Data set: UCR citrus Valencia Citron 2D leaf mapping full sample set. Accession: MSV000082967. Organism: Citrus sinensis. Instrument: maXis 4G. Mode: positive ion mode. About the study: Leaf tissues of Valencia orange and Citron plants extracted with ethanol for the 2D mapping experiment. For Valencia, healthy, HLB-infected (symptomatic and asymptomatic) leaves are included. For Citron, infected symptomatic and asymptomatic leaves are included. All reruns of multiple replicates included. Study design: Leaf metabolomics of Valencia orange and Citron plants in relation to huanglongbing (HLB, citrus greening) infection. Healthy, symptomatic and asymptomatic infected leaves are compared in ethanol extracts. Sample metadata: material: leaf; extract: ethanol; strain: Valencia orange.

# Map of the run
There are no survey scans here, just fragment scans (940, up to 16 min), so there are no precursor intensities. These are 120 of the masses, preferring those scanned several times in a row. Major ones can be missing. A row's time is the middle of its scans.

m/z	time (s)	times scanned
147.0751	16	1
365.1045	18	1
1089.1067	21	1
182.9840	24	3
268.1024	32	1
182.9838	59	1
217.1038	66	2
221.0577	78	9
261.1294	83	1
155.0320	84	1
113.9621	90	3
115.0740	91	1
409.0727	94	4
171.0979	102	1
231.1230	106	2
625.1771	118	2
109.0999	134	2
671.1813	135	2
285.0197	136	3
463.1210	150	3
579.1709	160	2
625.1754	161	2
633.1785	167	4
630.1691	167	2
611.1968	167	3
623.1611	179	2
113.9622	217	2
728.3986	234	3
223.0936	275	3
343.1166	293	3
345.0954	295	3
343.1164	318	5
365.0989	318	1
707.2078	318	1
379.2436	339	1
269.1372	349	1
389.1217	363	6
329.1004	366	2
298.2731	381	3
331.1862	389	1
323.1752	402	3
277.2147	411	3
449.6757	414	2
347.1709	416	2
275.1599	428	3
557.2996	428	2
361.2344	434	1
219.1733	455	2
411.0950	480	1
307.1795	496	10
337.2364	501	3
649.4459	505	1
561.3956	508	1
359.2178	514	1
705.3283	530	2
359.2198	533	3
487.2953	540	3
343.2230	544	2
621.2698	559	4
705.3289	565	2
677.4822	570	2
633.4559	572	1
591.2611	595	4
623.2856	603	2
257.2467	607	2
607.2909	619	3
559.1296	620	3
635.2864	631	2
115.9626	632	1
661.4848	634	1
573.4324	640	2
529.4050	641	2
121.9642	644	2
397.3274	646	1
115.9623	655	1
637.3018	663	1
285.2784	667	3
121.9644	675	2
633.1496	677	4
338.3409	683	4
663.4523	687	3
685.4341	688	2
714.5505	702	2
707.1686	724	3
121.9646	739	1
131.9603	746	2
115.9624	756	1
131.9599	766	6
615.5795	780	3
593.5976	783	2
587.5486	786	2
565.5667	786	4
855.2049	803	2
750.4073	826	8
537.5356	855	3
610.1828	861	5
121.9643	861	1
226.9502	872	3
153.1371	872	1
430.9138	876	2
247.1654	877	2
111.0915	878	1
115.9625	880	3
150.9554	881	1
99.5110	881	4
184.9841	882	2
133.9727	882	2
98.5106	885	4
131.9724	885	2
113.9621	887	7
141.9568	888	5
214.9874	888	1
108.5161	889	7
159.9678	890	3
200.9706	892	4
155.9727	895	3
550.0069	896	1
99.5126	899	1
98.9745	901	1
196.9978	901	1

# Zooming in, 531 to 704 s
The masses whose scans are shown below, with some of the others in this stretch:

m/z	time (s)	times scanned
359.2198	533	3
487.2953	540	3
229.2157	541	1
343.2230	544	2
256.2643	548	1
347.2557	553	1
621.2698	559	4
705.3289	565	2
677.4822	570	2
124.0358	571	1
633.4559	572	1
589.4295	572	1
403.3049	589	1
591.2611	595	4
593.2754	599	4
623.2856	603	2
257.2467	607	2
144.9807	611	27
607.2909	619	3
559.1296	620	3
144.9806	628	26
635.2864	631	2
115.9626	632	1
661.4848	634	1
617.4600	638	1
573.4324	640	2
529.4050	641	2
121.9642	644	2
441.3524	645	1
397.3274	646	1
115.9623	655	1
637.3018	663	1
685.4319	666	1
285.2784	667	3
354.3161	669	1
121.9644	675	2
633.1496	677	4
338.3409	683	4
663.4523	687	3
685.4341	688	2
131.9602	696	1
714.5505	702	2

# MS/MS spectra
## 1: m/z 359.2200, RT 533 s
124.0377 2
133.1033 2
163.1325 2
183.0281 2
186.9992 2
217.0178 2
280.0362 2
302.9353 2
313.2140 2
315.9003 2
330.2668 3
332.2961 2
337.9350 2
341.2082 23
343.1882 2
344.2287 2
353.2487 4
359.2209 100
Ion formula C20H32NaO4+; adduct and structure open. A better scan would help confirm this.
Peak assignments: 163.1325 = C8H19O3+; 313.2140 = C19H30NaO2+ (CH2O2 lost); 341.2082 = C20H30NaO3+ (H2O lost); 343.1882 = C19H28NaO4+ (CH4 lost); 359.2209 = C20H32NaO4+ (precursor)

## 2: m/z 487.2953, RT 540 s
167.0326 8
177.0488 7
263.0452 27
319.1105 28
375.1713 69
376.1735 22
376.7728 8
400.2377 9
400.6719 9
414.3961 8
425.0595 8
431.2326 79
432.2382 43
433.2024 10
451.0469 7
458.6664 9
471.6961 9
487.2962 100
Ion formula probably C29H44O4P+.
Candidates for C29H43O4P [M+H]+, with the chance of each: CC(C)(C)c1cc2c(c(C(C)(C)C)c1)OP(=O)(O)Oc1c(cc(C(C)(C)C)cc1C(C)(C)C)C2 0.39; none of these 0.61
Peak assignments: 263.0452 = C13H12O4P+; 319.1105 = C17H20O4P+; 375.1713 = C21H28O4P+; 431.2326 = C25H36O4P+ (C4H8 lost); 487.2962 = C29H44O4P+ (precursor)

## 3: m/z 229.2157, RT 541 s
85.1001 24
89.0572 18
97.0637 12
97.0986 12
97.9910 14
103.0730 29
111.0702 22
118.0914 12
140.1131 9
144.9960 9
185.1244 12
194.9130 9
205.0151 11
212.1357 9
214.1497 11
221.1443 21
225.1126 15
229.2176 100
Ion formula probably C14H29O2+. Some main peaks are unassigned, so the spectrum may be mixed.

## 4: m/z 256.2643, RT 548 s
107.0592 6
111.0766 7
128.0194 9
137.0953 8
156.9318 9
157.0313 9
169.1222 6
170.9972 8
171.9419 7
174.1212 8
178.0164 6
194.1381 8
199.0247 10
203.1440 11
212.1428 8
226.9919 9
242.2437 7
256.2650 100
Ion formula probably C16H34NO+. A better scan would help confirm this.

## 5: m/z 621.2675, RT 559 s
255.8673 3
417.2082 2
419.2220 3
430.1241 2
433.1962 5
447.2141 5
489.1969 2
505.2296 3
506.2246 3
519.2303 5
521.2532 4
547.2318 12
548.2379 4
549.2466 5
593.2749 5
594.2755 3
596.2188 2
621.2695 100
Ion formula probably C33H42NaO10+.
Peak assignments: 519.2303 = C29H36NaO7+; 593.2749 = C32H42NaO9+ (CO lost); 621.2695 = C33H42NaO10+ (precursor)

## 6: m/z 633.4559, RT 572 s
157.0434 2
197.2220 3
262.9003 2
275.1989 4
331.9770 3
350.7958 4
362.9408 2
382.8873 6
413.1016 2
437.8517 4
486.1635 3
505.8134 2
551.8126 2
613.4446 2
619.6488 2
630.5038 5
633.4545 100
Ion formula probably C32H66NaO10+. This ion alone may not settle the call.

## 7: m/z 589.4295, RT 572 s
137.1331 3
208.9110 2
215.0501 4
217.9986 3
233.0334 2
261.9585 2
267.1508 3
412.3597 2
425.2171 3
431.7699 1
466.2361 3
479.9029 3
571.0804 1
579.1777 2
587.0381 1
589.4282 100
Ion formula probably C30H62NaO9+. This ion alone may not settle the call.

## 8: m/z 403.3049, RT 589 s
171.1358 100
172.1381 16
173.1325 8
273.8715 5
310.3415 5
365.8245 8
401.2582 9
Ion formula probably C22H43O6+. A better scan would help confirm this. Some main peaks are unassigned, so the spectrum may be mixed.

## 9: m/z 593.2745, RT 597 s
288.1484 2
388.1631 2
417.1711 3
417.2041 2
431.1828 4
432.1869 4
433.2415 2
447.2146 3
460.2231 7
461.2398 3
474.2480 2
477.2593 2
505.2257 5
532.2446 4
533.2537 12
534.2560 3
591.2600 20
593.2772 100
Ion formula probably C35H37N4O5+.
Peak assignments: 288.1484 = C19H18N3+; 388.1631 = C23H22N3O3+; 461.2398 = C28H33N2O4+; 505.2257 = C31H29N4O3+ (C4H8O2 lost); 533.2537 = C33H33N4O3+ (C2H4O2 lost); 593.2772 = C35H37N4O5+ (precursor)

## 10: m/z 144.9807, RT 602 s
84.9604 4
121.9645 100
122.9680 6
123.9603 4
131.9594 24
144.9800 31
Likely inorganic or metal-containing ion.

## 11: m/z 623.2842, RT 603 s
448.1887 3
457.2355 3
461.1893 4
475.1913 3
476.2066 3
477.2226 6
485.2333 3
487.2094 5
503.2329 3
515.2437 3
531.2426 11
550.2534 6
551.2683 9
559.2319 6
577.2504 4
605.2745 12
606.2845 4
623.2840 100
Ion formula probably C36H39N4O6+. A better scan would help confirm this.
Candidates for C36H38N4O6 [M+H]+, with the chance of each: COC(=O)CCC1=C(C)c2cc3[nH]c(cc4[nH]c(cc5nc(cc1n2)C(CCC(=O)OC)=C5C)c(C1CO1)c4C)c(C1CO1)c3C 0.09; COC(=O)CCc1c(C)c2cc3nc(cc4nc(cc5[nH]c(cc1[nH]2)c(CCC(=O)OC)c5C)C(CC=O)=C4C)C(CC=O)=C3C 0.08; none of these 0.83
Peak assignments: 476.2066 = C28H30NO6+; 477.2226 = C29H33O6+; 503.2329 = C33H31N2O3+; 550.2534 = C35H36NO5+ (CH3N3O lost); 551.2683 = C33H35N4O4+ (C3H4O2 lost); 559.2319 = C34H31N4O4+; 605.2745 = C36H37N4O5+ (H2O lost); 623.2840 = C36H39N4O6+ (precursor)

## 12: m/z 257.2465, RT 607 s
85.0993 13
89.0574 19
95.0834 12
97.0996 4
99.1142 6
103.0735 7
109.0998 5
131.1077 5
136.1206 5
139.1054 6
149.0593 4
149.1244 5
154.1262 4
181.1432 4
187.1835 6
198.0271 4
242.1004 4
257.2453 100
No confident formula. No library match.

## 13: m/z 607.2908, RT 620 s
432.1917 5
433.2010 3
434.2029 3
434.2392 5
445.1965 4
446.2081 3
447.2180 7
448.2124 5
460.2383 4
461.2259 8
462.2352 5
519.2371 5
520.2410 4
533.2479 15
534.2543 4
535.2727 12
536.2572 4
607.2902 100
Ion formula probably C36H39N4O5+. A better scan would help confirm this.
Candidates for C36H38N4O5 [M+H]+, with the chance of each: C=CC1=C(C)C2=NC1=CC1=NC(=CC3=NC(=Cc4[nH]c(c(=C(C)O)c4C)=C2)C(C)=C3CCC(=O)OC)C(CCC(=O)OC)=C1C 0.15; C=CC1=C(C)C2=NC1=Cc1[nH]c(c(=C(C)O)c1C)=CC1=NC(=CC3=NC(=C2)C(C)=C3CCC(=O)OC)C(CCC(=O)OC)=C1C 0.13; C=Cc1c(C)c2cc3[nH]c(c(C)c3C=C)c(=O)c3nc(cc4[nH]c(cc1[nH]2)c(C)c4CCC(=O)OC)C(CCC(=O)OC)=C3C 0.08; C=Cc1c(C)c2cc3nc(cc4[nH]c(cc5nc(cc1[nH]2)C1(C)OC51C=C)c(C)c4CCC(=O)OC)C(CCC(=O)OC)=C3C 0.07; C=CC1=C(C)C2=NC1=CC1=C(O)C(C)(C=C)C(=CC3=NC(=CC4=NC(=C2)C(C)=C4CCC(=O)OC)C(CCC(=O)OC)=C3C)N1 0.04; none of these 0.53
Peak assignments: 434.2392 = C26H32N3O3+; 448.2124 = C27H30NO5+; 460.2383 = C31H30N3O+; 462.2352 = C27H32N3O4+; 519.2371 = C32H31N4O3+ (C4H8O2 lost); 535.2727 = C33H35N4O3+ (C3H4O2 lost); 607.2902 = C36H39N4O5+ (precursor)

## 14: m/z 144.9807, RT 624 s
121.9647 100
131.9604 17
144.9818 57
Likely inorganic or metal-containing ion.

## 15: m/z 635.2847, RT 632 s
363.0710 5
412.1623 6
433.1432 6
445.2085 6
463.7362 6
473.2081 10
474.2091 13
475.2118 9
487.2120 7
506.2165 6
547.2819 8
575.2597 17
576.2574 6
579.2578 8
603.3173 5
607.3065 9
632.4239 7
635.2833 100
Neutral losses: C2H4O2 to 575.2597. No confident formula. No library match.

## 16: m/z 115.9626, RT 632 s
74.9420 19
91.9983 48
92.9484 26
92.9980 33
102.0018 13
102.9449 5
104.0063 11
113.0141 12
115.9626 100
Likely inorganic or metal-containing ion. A better scan would help confirm this.

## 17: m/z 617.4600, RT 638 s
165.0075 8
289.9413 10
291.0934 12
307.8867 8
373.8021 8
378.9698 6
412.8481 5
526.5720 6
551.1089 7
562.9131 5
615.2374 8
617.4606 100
Ion formula probably C32H66NaO9+. This ion alone may not settle the call.

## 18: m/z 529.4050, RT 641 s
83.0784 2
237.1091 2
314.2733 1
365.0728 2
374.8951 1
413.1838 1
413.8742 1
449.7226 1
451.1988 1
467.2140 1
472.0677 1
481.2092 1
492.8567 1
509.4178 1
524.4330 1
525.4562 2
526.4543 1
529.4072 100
Ion formula probably C28H58NaO7+. This ion alone may not settle the call.

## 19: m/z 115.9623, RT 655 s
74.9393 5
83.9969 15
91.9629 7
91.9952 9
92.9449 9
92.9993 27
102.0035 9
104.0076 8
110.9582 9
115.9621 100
Likely inorganic or metal-containing ion. A better scan would help confirm this.

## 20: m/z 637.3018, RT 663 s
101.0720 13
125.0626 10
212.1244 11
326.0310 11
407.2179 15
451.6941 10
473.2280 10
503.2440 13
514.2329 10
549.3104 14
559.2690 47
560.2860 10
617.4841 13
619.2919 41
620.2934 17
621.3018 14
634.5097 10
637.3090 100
Neutral losses: H2O to 619.2919. Ranked ion formulas (unconfirmed): C34H42FN4O7+ 0.86; C37H41N4O6+ 0.14. If right, neutral C34H41FN4O7, [M+H]+. Assuming C34H42FN4O7+: fragments: 619.2919 C34H40FN4O6+, 212.1244 C6H18N3O5+. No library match.

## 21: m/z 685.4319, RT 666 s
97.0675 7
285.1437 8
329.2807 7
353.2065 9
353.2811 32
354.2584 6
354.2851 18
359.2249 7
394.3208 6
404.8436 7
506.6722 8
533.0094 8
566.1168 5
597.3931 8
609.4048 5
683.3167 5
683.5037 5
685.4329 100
Ion formula probably C42H63NaO4P+. This ion alone may not settle the call.

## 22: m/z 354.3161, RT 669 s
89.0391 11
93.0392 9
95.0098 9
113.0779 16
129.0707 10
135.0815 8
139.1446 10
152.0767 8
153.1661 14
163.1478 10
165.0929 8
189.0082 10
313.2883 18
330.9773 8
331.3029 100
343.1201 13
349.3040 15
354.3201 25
No confident formula. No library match.

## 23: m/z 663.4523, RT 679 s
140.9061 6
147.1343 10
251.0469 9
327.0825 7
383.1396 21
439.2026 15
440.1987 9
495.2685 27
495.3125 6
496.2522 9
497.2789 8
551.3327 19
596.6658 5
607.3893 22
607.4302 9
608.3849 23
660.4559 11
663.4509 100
[M+H]+ of C42H63O4P; a weak lead is Tris(2,4-di-tert-butylphenyl)phosphate, CC(C)(C)c1ccc(OP(=O)(Oc2ccc(C(C)(C)C)cc2C(C)(C)C)Oc2ccc(C(C)(C)C)cc2C(C)(C)C)c(C(C)(C)C)c1 or something close to it.

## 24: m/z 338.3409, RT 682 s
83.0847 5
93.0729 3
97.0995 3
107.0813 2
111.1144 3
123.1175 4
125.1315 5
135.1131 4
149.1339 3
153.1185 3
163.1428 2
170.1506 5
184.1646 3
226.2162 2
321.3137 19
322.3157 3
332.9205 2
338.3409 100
Ion formula C22H44NO+; adduct and structure open.

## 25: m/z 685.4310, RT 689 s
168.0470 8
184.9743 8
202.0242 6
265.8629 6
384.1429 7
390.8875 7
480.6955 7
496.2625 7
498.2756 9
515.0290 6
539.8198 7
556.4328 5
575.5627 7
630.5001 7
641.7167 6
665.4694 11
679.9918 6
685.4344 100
Elutes with scan 23, and the two masses fit one molecule, C42H63O4P, as [M+H]+ there and [M+Na]+ here. So this ion is probably C42H63NaO4P+.

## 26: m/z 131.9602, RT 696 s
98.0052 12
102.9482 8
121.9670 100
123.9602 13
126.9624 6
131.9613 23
Likely inorganic or metal-containing ion. A better scan would help confirm this.

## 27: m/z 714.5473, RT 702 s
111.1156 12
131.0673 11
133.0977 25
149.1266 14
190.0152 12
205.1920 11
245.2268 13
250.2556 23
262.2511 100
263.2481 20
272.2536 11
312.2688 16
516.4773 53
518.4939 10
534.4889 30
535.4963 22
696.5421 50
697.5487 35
Probably HexCer 34:2;O3, C40H75NO9, as [M+H]+.
Peak assignments: 111.1156 = C8H15+; 245.2268 = C18H29+; 262.2511 = C18H32N+; 312.2688 = C22H34N+; 516.4773 = C34H62NO2+; 518.4939 = C34H64NO2+; 534.4889 = C34H64NO3+; 696.5421 = C40H74NO8+ (H2O lost)

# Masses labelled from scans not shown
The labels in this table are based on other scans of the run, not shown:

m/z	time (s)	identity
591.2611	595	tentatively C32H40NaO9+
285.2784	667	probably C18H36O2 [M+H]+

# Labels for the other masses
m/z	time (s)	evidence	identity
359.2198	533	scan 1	probably C20H32NaO4+
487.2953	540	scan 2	tentatively C29H44O4P+
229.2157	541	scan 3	tentatively C14H29O2+ (the spectrum may be mixed)
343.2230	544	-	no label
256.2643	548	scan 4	tentatively C16H34NO+
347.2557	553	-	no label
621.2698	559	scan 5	tentatively C33H42NaO10+
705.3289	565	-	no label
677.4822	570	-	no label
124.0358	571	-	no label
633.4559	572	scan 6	tentatively C32H66NaO10+
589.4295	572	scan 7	tentatively C30H62NaO9+
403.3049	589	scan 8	tentatively C22H43O6+ (the spectrum may be mixed)
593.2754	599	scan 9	tentatively C35H37N4O5+
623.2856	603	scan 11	tentatively C36H39N4O6+
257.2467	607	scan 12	no label
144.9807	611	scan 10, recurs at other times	probably an inorganic or metal-containing ion (perhaps background, or a peak's tail)
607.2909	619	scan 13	tentatively C36H39N4O5+
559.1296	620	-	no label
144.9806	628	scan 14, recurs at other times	probably an inorganic or metal-containing ion (perhaps background, or a peak's tail)
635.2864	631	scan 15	no label
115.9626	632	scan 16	probably an inorganic or metal-containing ion
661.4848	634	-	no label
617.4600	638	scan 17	tentatively C32H66NaO9+
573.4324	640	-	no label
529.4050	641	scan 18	tentatively C28H58NaO7+
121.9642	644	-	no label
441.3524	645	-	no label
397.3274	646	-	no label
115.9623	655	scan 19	probably an inorganic or metal-containing ion
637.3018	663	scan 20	no label
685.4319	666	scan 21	tentatively C42H63NaO4P+
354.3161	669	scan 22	no label
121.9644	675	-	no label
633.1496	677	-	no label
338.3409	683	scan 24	probably C22H44NO+
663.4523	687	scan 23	tentatively Tris(2,4-di-tert-butylphenyl)phosphate or an isomer, C42H63O4P [M+H]+, usually a lab contaminant
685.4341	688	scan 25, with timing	probably [M+Na]+ of the molecule that gives 663.4523 (tentatively Tris(2,4-di-tert-butylphenyl)phosphate or an isomer), usually a lab contaminant
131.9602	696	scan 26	probably an inorganic or metal-containing ion
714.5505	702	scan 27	likely HexCer 34:2;O3, C40H75NO9 [M+H]+

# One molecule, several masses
- At 687 s, 2 masses probably come from one molecule, tentatively Tris(2,4-di-tert-butylphenyl)phosphate or an isomer (C42H63O4P), usually a lab contaminant: 663.4523 [M+H]+ and 685.4341 [M+Na]+.